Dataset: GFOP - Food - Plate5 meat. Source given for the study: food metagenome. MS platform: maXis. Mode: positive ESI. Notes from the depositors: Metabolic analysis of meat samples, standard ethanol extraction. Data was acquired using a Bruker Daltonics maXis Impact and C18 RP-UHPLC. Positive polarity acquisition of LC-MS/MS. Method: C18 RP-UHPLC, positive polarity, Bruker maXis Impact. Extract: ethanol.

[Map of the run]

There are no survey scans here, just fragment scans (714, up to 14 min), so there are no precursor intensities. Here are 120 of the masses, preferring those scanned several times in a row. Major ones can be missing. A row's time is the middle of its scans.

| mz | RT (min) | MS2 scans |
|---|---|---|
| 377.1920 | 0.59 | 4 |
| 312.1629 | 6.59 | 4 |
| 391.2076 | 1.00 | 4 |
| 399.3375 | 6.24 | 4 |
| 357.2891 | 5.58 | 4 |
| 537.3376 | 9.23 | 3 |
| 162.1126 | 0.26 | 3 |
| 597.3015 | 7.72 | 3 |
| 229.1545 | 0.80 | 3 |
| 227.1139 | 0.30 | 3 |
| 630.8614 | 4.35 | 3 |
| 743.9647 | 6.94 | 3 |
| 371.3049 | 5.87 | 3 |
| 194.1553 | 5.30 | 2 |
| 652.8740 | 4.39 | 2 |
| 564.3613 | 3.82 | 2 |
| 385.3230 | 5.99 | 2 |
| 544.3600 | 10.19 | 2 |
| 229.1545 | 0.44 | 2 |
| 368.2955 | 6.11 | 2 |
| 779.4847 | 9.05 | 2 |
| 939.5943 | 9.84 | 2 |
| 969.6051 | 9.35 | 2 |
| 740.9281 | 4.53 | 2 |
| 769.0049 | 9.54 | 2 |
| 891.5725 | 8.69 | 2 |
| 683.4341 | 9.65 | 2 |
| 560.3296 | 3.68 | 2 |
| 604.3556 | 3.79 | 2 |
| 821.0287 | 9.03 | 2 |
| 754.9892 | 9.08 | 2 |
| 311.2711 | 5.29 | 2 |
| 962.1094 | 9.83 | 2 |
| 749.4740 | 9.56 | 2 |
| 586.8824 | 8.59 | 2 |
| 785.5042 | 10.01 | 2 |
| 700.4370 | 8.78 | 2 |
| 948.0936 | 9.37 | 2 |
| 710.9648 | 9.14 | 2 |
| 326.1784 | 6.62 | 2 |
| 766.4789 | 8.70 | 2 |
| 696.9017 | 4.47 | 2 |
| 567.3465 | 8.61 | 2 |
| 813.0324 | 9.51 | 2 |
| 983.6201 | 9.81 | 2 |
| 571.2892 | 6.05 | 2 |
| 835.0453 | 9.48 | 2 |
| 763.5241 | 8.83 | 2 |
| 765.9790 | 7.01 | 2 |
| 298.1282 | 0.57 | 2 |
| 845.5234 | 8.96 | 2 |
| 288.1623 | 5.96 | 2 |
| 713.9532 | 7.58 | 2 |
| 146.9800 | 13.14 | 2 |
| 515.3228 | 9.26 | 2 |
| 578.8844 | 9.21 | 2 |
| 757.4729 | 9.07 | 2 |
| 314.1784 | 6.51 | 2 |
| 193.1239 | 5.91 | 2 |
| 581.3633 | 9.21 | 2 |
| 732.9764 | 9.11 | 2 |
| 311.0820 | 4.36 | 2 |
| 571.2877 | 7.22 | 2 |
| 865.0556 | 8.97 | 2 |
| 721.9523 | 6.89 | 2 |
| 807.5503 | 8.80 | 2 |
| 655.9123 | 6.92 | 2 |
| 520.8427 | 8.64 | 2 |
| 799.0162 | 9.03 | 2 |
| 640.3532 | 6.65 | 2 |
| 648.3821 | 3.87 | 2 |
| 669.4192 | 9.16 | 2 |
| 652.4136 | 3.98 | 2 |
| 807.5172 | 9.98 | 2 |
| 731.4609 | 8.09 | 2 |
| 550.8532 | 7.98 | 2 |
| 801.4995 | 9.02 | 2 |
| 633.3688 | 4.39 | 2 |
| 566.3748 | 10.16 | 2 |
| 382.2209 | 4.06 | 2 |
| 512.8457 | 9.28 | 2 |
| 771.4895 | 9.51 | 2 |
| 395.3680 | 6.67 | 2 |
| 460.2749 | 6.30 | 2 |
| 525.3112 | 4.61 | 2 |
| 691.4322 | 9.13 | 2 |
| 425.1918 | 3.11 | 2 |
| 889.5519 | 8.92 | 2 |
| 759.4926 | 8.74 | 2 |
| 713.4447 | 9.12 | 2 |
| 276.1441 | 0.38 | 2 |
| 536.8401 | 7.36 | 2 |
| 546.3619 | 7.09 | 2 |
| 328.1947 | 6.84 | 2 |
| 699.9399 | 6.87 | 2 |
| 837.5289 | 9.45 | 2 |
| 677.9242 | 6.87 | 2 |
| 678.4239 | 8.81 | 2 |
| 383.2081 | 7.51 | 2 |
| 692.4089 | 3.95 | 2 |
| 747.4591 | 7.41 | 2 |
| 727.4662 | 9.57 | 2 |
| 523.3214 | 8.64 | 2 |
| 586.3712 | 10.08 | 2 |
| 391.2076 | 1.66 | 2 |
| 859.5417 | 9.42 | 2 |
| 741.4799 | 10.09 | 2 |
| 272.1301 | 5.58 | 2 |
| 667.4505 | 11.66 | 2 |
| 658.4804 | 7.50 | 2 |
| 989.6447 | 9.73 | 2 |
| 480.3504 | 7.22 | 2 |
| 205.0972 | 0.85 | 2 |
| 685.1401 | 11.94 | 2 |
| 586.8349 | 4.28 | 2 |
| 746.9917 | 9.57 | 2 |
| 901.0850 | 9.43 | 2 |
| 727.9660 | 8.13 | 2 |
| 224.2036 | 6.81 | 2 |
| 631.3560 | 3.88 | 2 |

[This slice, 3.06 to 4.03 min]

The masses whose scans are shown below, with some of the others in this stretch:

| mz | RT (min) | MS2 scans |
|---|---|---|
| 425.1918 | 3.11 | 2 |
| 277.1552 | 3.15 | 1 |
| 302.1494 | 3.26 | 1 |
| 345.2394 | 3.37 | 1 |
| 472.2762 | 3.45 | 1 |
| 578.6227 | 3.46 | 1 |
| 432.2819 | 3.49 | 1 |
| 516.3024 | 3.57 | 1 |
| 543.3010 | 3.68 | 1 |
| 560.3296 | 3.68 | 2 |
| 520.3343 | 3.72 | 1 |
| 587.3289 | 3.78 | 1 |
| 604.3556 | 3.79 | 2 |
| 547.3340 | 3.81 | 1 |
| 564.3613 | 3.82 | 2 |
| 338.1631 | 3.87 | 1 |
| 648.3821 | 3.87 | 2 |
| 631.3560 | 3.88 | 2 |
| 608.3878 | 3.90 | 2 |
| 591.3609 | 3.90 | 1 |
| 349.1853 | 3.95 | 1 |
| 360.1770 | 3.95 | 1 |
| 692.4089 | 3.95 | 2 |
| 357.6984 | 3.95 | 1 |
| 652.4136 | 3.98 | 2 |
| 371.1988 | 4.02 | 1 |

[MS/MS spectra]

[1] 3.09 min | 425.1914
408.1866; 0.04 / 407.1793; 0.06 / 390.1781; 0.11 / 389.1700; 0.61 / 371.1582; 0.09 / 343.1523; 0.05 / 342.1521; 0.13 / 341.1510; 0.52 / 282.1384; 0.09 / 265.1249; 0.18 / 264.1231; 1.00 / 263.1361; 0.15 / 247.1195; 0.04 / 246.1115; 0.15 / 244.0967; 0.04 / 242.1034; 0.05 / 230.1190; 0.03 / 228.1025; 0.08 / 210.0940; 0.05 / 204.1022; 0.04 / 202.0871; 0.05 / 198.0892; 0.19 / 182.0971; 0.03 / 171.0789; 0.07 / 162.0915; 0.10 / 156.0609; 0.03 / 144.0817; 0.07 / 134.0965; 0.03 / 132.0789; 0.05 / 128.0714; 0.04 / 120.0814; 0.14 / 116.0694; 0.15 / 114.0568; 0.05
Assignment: C20H29N2O8+; most likely C20H28N2O8 as [M+H]+. No structure assigned. Estimated probability 0.99. Class: Carboxylic acids and derivatives.
Peak formulas, by exact mass: 407.1793 C20H27N2O7+ (H2O lost); 389.1700 C20H25N2O6+ (2 H2O lost); 341.1510 C19H21N2O4+; 264.1231 C14H18NO4+; 247.1195 C11H19O6+; 244.0967 C14H14NO3+; 242.1034 C11H16NO5+; 228.1025 C14H14NO2+; 210.0940 C14H12NO+; 202.0871 C12H12NO2+; 162.0915 C10H12NO+; 144.0817 C10H10N+; 120.0814 C8H10N+; 114.0568 C5H8NO2+
Possible structures for C20H28N2O8 [M+H]+ (probability): O=C(CNC(Cc1ccccc1)C(=O)N1CCCC1C(=O)O)C(O)C(O)C(O)CO (in silico): 19%; O=C(O)C1CCCN1C(=O)C(Cc1ccccc1)NCC1(O)OC(CO)C(O)C1O (in silico): 4%; other: 77%

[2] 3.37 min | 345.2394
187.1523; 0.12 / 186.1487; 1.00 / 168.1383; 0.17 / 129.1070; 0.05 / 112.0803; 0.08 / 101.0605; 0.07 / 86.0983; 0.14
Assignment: C17H33N2O5+; most likely C17H32N2O5 as [M+H]+. No structure assigned. Estimated probability 0.79.
Peak formulas, by exact mass: 186.1487 C10H20NO2+; 168.1383 C10H18NO+; 101.0605 C5H9O2+; 86.0983 C5H12N+

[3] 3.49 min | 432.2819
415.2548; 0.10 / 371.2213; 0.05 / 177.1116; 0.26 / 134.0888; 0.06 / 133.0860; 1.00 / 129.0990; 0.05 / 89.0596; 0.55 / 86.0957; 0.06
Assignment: Likely Nonaethylene glycol, OCCOCCOCCOCCOCCOCCOCCOCCOCCO (C18H38O10, [M+NH4]+). Estimated probability 0.86. Class: Organooxygen compounds.
Peak formulas, by exact mass: 415.2548 C18H39O10+ (NH3 lost); 177.1116 C8H17O4+ (piece *CCOCCOCCOCCO); 89.0596 C4H9O2+ (piece *CCOCCO)
Possible structures for C18H38O10 [M+NH4]+ (probability): Nonaethylene glycol, OCCOCCOCCOCCOCCOCCOCCOCCOCCO: 86%; other: 14%

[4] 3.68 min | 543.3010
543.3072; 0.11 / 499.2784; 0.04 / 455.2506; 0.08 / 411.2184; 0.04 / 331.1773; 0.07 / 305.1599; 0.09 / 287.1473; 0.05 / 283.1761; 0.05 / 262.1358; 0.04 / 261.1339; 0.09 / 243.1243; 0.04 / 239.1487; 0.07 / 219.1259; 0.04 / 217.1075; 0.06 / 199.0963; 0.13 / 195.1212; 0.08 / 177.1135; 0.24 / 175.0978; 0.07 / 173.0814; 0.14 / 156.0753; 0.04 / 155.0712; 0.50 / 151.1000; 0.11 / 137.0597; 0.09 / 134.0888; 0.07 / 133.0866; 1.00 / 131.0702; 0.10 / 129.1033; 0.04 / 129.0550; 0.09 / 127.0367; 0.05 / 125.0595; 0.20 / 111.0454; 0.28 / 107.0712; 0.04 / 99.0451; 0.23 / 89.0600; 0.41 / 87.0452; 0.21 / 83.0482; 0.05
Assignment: C24H47O13+; most likely C24H46O13 as [M+H]+. No structure assigned. Estimated probability 0.77.
Peak formulas, by exact mass: 543.3072 C24H47O13+ (precursor); 455.2506 C20H39O11+ (C4H8O2 lost); 305.1599 C14H25O7+; 287.1473 C14H23O6+; 283.1761 C12H27O7+; 261.1339 C12H21O6+; 243.1243 C12H19O5+; 239.1487 C10H23O6+; 217.1075 C10H17O5+; 199.0963 C10H15O4+; 177.1135 C8H17O4+; 175.0978 C8H15O4+; 173.0814 C8H13O4+; 155.0712 C8H11O3+; 137.0597 C8H9O2+; 131.0702 C6H11O3+; 129.0550 C6H9O3+; 125.0595 C7H9O2+; 111.0454 C6H7O2+; 107.0712 C4H11O3+; 99.0451 C5H7O2+; 89.0600 C4H9O2+; 87.0452 C4H7O2+; 83.0482 C5H7O+

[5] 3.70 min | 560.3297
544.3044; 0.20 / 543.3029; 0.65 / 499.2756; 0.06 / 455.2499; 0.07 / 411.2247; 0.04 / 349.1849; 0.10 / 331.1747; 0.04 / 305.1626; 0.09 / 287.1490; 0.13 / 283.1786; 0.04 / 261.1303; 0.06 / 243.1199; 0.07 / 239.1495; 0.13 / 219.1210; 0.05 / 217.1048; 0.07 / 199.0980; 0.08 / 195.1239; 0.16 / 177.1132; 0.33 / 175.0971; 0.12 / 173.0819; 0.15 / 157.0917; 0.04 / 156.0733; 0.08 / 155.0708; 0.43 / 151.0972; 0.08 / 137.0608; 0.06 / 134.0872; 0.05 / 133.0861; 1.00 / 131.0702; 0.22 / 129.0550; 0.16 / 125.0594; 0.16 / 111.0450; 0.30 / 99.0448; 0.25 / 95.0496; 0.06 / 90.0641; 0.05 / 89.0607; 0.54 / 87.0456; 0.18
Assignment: Comes out with scan 4, and together they fit one molecule, C24H46O13, as [M+H]+ there and [M+NH4]+ here. That would make the ion C24H50NO13+.
Peak formulas, by exact mass: 543.3029 C24H47O13+ (NH3 lost); 499.2756 C22H43O12+ (C2H7NO lost); 455.2499 C20H39O11+; 411.2247 C18H35O10+; 305.1626 C14H25O7+; 287.1490 C14H23O6+; 261.1303 C19H17O+; 243.1199 C19H15+; 239.1495 C10H23O6+; 199.0980 C10H15O4+; 195.1239 C8H19O5+; 177.1132 C8H17O4+; 175.0971 C8H15O4+; 173.0819 C8H13O4+; 155.0708 C8H11O3+; 151.0972 C6H15O4+; 137.0608 C8H9O2+; 131.0702 C6H11O3+; 129.0550 C6H9O3+; 125.0594 C7H9O2+; 111.0450 C6H7O2+; 99.0448 C5H7O2+; 95.0496 C6H7O+; 89.0607 C4H9O2+; 87.0456 C4H7O2+

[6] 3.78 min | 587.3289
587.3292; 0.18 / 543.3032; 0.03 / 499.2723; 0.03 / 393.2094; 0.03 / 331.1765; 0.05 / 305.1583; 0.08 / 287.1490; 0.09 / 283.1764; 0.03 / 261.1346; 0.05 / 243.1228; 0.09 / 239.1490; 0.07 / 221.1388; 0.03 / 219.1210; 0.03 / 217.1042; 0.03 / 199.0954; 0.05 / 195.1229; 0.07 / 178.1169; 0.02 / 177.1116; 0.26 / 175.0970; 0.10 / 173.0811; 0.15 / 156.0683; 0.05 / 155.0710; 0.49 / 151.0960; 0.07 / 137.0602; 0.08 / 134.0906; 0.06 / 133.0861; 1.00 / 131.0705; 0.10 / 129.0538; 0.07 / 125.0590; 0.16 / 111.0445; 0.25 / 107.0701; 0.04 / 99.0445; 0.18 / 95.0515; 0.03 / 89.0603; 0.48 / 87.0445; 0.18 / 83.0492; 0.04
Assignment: C26H51O14+; most likely C26H50O14 as [M+H]+. No structure assigned. Estimated probability 0.71.
Peak formulas, by exact mass: 587.3292 C26H51O14+ (precursor); 305.1583 C14H25O7+; 287.1490 C14H23O6+; 261.1346 C12H21O6+; 243.1228 C12H19O5+; 239.1490 C10H23O6+; 199.0954 C10H15O4+; 195.1229 C8H19O5+; 177.1116 C8H17O4+; 175.0970 C8H15O4+; 173.0811 C8H13O4+; 155.0710 C8H11O3+; 151.0960 C6H15O4+; 137.0602 C8H9O2+; 131.0705 C6H11O3+; 129.0538 C6H9O3+; 125.0590 C7H9O2+; 111.0445 C6H7O2+; 99.0445 C5H7O2+; 89.0603 C4H9O2+; 87.0445 C4H7O2+; 83.0492 C5H7O+

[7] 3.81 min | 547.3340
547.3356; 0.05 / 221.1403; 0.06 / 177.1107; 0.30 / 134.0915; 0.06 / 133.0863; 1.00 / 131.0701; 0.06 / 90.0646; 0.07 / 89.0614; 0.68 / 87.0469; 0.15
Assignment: Likely dodecaethylene glycol, OCCOCCOCCOCCOCCOCCOCCOCCOCCOCCOCCOCCO (C24H50O13, [M+H]+). Estimated probability 0.83.
Peak formulas, by exact mass: 547.3356 C24H51O13+ (precursor); 221.1403 C10H21O5+ (piece *CCOCCOCCOCCOCCO); 131.0701 C6H11O3+; 89.0614 C4H9O2+ (piece *CCOCCO)
Possible structures for C24H50O13 [M+H]+ (probability): dodecaethylene glycol, OCCOCCOCCOCCOCCOCCOCCOCCOCCOCCOCCOCCO: 83%; other: 17%

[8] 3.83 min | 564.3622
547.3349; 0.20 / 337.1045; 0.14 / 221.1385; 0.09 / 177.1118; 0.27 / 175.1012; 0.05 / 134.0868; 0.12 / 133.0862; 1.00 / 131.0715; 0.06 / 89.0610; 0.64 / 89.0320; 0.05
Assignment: Elutes with scan 7, and the two masses fit one molecule, C24H50O13, as [M+H]+ there and [M+NH4]+ here. [M+NH4]+ of C24H50O13. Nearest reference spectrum dodecaethylene glycol, O(CCOCCO)CCOCCOCCOCCOCCOCCOCCOCCOCCOCCO; the fit is partial, so an isomer is as likely.
Peak formulas, by exact mass: 547.3349 C24H51O13+ (NH3 lost); 221.1385 C10H21O5+; 177.1118 C8H17O4+; 131.0715 C6H11O3+; 89.0610 C4H9O2+

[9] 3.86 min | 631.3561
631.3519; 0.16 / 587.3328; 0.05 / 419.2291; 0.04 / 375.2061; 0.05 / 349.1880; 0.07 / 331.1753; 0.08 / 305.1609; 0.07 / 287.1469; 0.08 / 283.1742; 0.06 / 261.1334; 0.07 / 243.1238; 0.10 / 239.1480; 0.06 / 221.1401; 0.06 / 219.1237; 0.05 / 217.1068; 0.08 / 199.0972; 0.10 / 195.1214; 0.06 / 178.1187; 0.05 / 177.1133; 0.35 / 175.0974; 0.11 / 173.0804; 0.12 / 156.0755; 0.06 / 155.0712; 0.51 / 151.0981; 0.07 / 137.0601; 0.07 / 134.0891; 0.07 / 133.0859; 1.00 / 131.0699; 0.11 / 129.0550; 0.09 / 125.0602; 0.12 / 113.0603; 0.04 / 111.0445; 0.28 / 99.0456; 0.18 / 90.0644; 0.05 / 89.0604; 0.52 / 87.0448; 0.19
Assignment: C28H55O15+; most likely C28H54O15 as [M+H]+. No structure assigned. Estimated probability 0.75.
Peak formulas, by exact mass: 631.3519 C28H55O15+ (precursor); 587.3328 C26H51O14+ (C2H4O lost); 349.1880 C16H29O8+; 331.1753 C16H27O7+; 305.1609 C14H25O7+; 287.1469 C21H19O+; 283.1742 C12H27O7+; 261.1334 C12H21O6+; 243.1238 C12H19O5+; 239.1480 C10H23O6+; 221.1401 C10H21O5+; 219.1237 C10H19O5+; 217.1068 C10H17O5+; 199.0972 C10H15O4+; 177.1133 C8H17O4+; 175.0974 C8H15O4+; 173.0804 C8H13O4+; 155.0712 C8H11O3+; 151.0981 C6H15O4+; 137.0601 C8H9O2+; 131.0699 C6H11O3+; 129.0550 C6H9O3+; 125.0602 C7H9O2+; 113.0603 C6H9O2+; 111.0445 C6H7O2+; 99.0456 C5H7O2+; 89.0604 C4H9O2+; 87.0448 C4H7O2+
Possible structures for C28H54O15 [M+H]+ (probability): OCCOCCOCCOCCOCCOCCOC1COC2C(OCCOCCOCCOCCOCCO)COC12 (in silico): 5%; O=C(O)CCCCC(=O)OCCOCCOCCOCCOCCOCCOCCOCCOCCOCCOCCO: 4%; O=C(CCCCC(=O)OCCOCCOCCOCCOCCOCCO)OCCOCCOCCOCCOCCO (in silico): 3%; other: 88%

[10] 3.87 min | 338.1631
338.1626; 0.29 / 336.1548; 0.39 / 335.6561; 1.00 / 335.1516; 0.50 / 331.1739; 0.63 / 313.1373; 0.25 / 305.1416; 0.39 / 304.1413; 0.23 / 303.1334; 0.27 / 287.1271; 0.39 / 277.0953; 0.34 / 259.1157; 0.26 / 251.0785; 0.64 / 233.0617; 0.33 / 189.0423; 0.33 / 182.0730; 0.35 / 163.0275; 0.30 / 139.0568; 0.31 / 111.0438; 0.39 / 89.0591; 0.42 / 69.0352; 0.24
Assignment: Fragments with one fitting formula: 89.0591 C4H9O2+, 69.0352 C4H5O+. Often a marker: 89.0591 (polyethylene glycol unit); isomers are possible.

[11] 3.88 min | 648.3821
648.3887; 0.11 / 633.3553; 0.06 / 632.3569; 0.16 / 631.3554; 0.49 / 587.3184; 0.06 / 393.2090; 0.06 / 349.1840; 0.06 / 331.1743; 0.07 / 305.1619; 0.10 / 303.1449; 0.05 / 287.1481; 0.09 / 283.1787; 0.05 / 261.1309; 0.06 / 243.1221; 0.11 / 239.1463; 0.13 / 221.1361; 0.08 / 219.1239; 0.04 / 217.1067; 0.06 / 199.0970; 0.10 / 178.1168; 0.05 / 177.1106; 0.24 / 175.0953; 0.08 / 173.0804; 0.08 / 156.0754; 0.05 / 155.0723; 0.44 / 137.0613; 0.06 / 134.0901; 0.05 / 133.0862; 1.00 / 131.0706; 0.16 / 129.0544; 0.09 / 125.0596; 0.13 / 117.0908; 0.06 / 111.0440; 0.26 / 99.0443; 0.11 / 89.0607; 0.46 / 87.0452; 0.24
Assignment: Comes out with scan 9, and the two masses fit one molecule, C28H54O15, as [M+H]+ there and [M+NH4]+ here. So this ion is probably C28H58NO15+.
Peak formulas, by exact mass: 648.3887 C28H58NO15+ (precursor); 631.3554 C28H55O15+ (NH3 lost); 331.1743 C16H27O7+; 305.1619 C14H25O7+; 303.1449 C14H23O7+; 287.1481 C14H23O6+; 261.1309 C19H17O+; 243.1221 C12H19O5+; 239.1463 C17H19O+; 219.1239 C10H19O5+; 217.1067 C10H17O5+; 199.0970 C10H15O4+; 173.0804 C8H13O4+; 155.0723 C8H11O3+; 137.0613 C8H9O2+; 131.0706 C6H11O3+; 129.0544 C6H9O3+; 125.0596 C7H9O2+; 117.0908 C6H13O2+; 111.0440 C6H7O2+; 99.0443 C5H7O2+; 89.0607 C4H9O2+; 87.0452 C4H7O2+
Possible structures for C28H54O15 [M+NH4]+ (probability): OCCOCCOCCOCCOCCOCCOC1COC2C(OCCOCCOCCOCCOCCO)COC12 (in silico): 8%; O=C(O)CCCCC(=O)OCCOCCOCCOCCOCCOCCOCCOCCOCCOCCOCCO: 5%; other: 87%

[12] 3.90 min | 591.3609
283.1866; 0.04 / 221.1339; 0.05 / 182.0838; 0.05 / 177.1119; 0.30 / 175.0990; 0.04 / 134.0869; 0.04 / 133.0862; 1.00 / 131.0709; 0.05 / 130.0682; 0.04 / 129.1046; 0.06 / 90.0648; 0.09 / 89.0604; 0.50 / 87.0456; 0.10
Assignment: C26H54O14, [M+H]+: HO-PEG13-OH or an isomer (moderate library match). OCCOCCOCCOCCOCCOCCOCCOCCOCCOCCOCCOCCOCCO.
Peak formulas, by exact mass: 177.1119 C8H17O4+; 131.0709 C6H11O3+; 89.0604 C4H9O2+; 87.0456 C4H7O2+

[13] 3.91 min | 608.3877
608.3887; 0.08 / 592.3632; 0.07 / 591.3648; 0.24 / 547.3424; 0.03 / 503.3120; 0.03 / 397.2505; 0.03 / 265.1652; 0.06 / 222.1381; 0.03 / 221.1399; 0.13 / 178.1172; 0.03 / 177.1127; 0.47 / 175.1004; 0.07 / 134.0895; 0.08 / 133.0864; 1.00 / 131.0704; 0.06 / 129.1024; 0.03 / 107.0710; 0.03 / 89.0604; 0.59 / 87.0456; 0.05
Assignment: Comes out with scan 12, and the two masses fit one molecule, C26H54O14, as [M+H]+ there and [M+NH4]+ here. Tentative: HO-PEG13-OH (C26H54O14, [M+NH4]+), OCCOCCOCCOCCOCCOCCOCCOCCOCCOCCOCCOCCOCCO, or a close isomer.
Peak formulas, by exact mass: 608.3887 C26H58NO14+ (precursor); 591.3648 C26H55O14+ (NH3 lost); 265.1652 C12H25O6+; 221.1399 C10H21O5+; 177.1127 C8H17O4+; 89.0604 C4H9O2+; 87.0456 C4H7O2+

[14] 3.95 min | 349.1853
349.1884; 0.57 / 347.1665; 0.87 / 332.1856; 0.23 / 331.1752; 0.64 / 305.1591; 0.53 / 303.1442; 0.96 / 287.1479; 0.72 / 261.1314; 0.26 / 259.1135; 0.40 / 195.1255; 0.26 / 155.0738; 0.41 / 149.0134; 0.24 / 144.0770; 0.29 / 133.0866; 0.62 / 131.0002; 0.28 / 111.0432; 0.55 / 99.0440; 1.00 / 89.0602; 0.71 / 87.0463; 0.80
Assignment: Losses from the precursor: H2O to 331.1752, C2H6O to 303.1442. Fragments with one fitting formula: 89.0602 C4H9O2+. Often a marker: 89.0602 (polyethylene glycol unit); isomers are possible.

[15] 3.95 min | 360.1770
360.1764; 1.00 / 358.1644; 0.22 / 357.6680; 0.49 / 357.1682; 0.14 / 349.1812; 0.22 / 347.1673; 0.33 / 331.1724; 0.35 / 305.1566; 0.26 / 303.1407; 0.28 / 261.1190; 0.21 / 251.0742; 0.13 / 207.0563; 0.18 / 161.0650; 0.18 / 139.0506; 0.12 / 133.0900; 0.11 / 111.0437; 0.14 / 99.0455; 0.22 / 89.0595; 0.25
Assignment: Tentative composition C24H23FNO+. A better scan would help confirm this.

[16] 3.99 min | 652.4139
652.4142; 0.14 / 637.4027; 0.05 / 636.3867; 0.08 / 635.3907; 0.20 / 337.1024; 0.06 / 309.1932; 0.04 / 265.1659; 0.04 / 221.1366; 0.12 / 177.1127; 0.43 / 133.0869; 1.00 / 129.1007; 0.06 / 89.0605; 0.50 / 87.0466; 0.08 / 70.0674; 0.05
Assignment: Ion formula C28H62NO15+; adduct and structure open. Estimated probability 1.00.
Peak formulas, by exact mass: 652.4142 C28H62NO15+ (precursor); 636.3867 C27H58NO15+ (CH4 lost); 635.3907 C28H59O15+ (NH3 lost); 309.1932 C14H29O7+; 265.1659 C12H25O6+; 177.1127 C8H17O4+; 89.0605 C4H9O2+

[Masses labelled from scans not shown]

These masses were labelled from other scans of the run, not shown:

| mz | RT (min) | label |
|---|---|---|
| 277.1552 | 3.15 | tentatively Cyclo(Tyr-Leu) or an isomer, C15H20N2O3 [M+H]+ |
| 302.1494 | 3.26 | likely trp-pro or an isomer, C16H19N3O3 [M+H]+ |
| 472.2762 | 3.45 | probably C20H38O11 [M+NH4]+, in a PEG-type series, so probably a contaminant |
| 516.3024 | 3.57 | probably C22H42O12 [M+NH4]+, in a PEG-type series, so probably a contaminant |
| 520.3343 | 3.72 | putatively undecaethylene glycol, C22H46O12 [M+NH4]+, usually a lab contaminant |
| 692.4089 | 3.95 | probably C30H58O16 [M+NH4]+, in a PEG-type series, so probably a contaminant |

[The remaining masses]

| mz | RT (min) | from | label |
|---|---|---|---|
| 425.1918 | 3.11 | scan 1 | probably C20H28N2O8 [M+H]+ |
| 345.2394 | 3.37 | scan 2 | probably C17H32N2O5 [M+H]+ |
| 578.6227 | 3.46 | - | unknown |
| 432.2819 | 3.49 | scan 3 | likely Nonaethylene glycol, C18H38O10 [M+NH4]+, usually a lab contaminant |
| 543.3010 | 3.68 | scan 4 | probably C24H46O13 [M+H]+ |
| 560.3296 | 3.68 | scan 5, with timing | probably [M+NH4]+ of the molecule that gives 543.3010 (C24H46O13) |
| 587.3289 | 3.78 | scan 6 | probably C26H50O14 [M+H]+ |
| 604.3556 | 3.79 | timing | probably [M+NH4]+ of the molecule that gives 587.3289 (C26H50O14) |
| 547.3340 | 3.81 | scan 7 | likely dodecaethylene glycol, C24H50O13 [M+H]+, usually a lab contaminant |
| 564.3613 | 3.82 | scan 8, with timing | probably [M+NH4]+ of the molecule that gives 547.3340 (likely dodecaethylene glycol), usually a lab contaminant |
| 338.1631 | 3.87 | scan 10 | unknown |
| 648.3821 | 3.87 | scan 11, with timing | probably [M+NH4]+ of the molecule that gives 631.3560 (C28H54O15) |
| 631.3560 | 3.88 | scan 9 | probably C28H54O15 [M+H]+ |
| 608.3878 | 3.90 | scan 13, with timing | probably [M+NH4]+ of the molecule that gives 591.3609 (tentatively HO-PEG13-OH or an isomer), usually a lab contaminant |
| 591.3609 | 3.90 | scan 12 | tentatively HO-PEG13-OH or an isomer, C26H54O14 [M+H]+, usually a lab contaminant |
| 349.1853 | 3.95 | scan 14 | unknown |
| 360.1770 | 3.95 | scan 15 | tentatively C24H23FNO+ |
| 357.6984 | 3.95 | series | probably an ethoxylated polymer, one of a series with steps of C2H4O |
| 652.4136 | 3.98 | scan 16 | C28H62NO15+, in a PEG-type series, so probably a contaminant |
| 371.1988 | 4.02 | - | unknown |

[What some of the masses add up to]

- At 3.68 min, 2 masses probably come from one molecule, C24H46O13: 543.3010 [M+H]+ and 560.3296 [M+NH4]+.
- At 3.78 min, 2 masses probably come from one molecule, C26H50O14: 587.3289 [M+H]+ and 604.3556 [M+NH4]+.
- At 3.81 min, 2 masses probably come from one molecule, likely dodecaethylene glycol (C24H50O13), usually a lab contaminant: 547.3340 [M+H]+ and 564.3613 [M+NH4]+.
- At 3.88 min, 2 masses probably come from one molecule, C28H54O15: 631.3560 [M+H]+ and 648.3821 [M+NH4]+.
- At 3.90 min, 2 masses probably come from one molecule, tentatively HO-PEG13-OH or an isomer (C26H54O14), usually a lab contaminant: 591.3609 [M+H]+ and 608.3878 [M+NH4]+.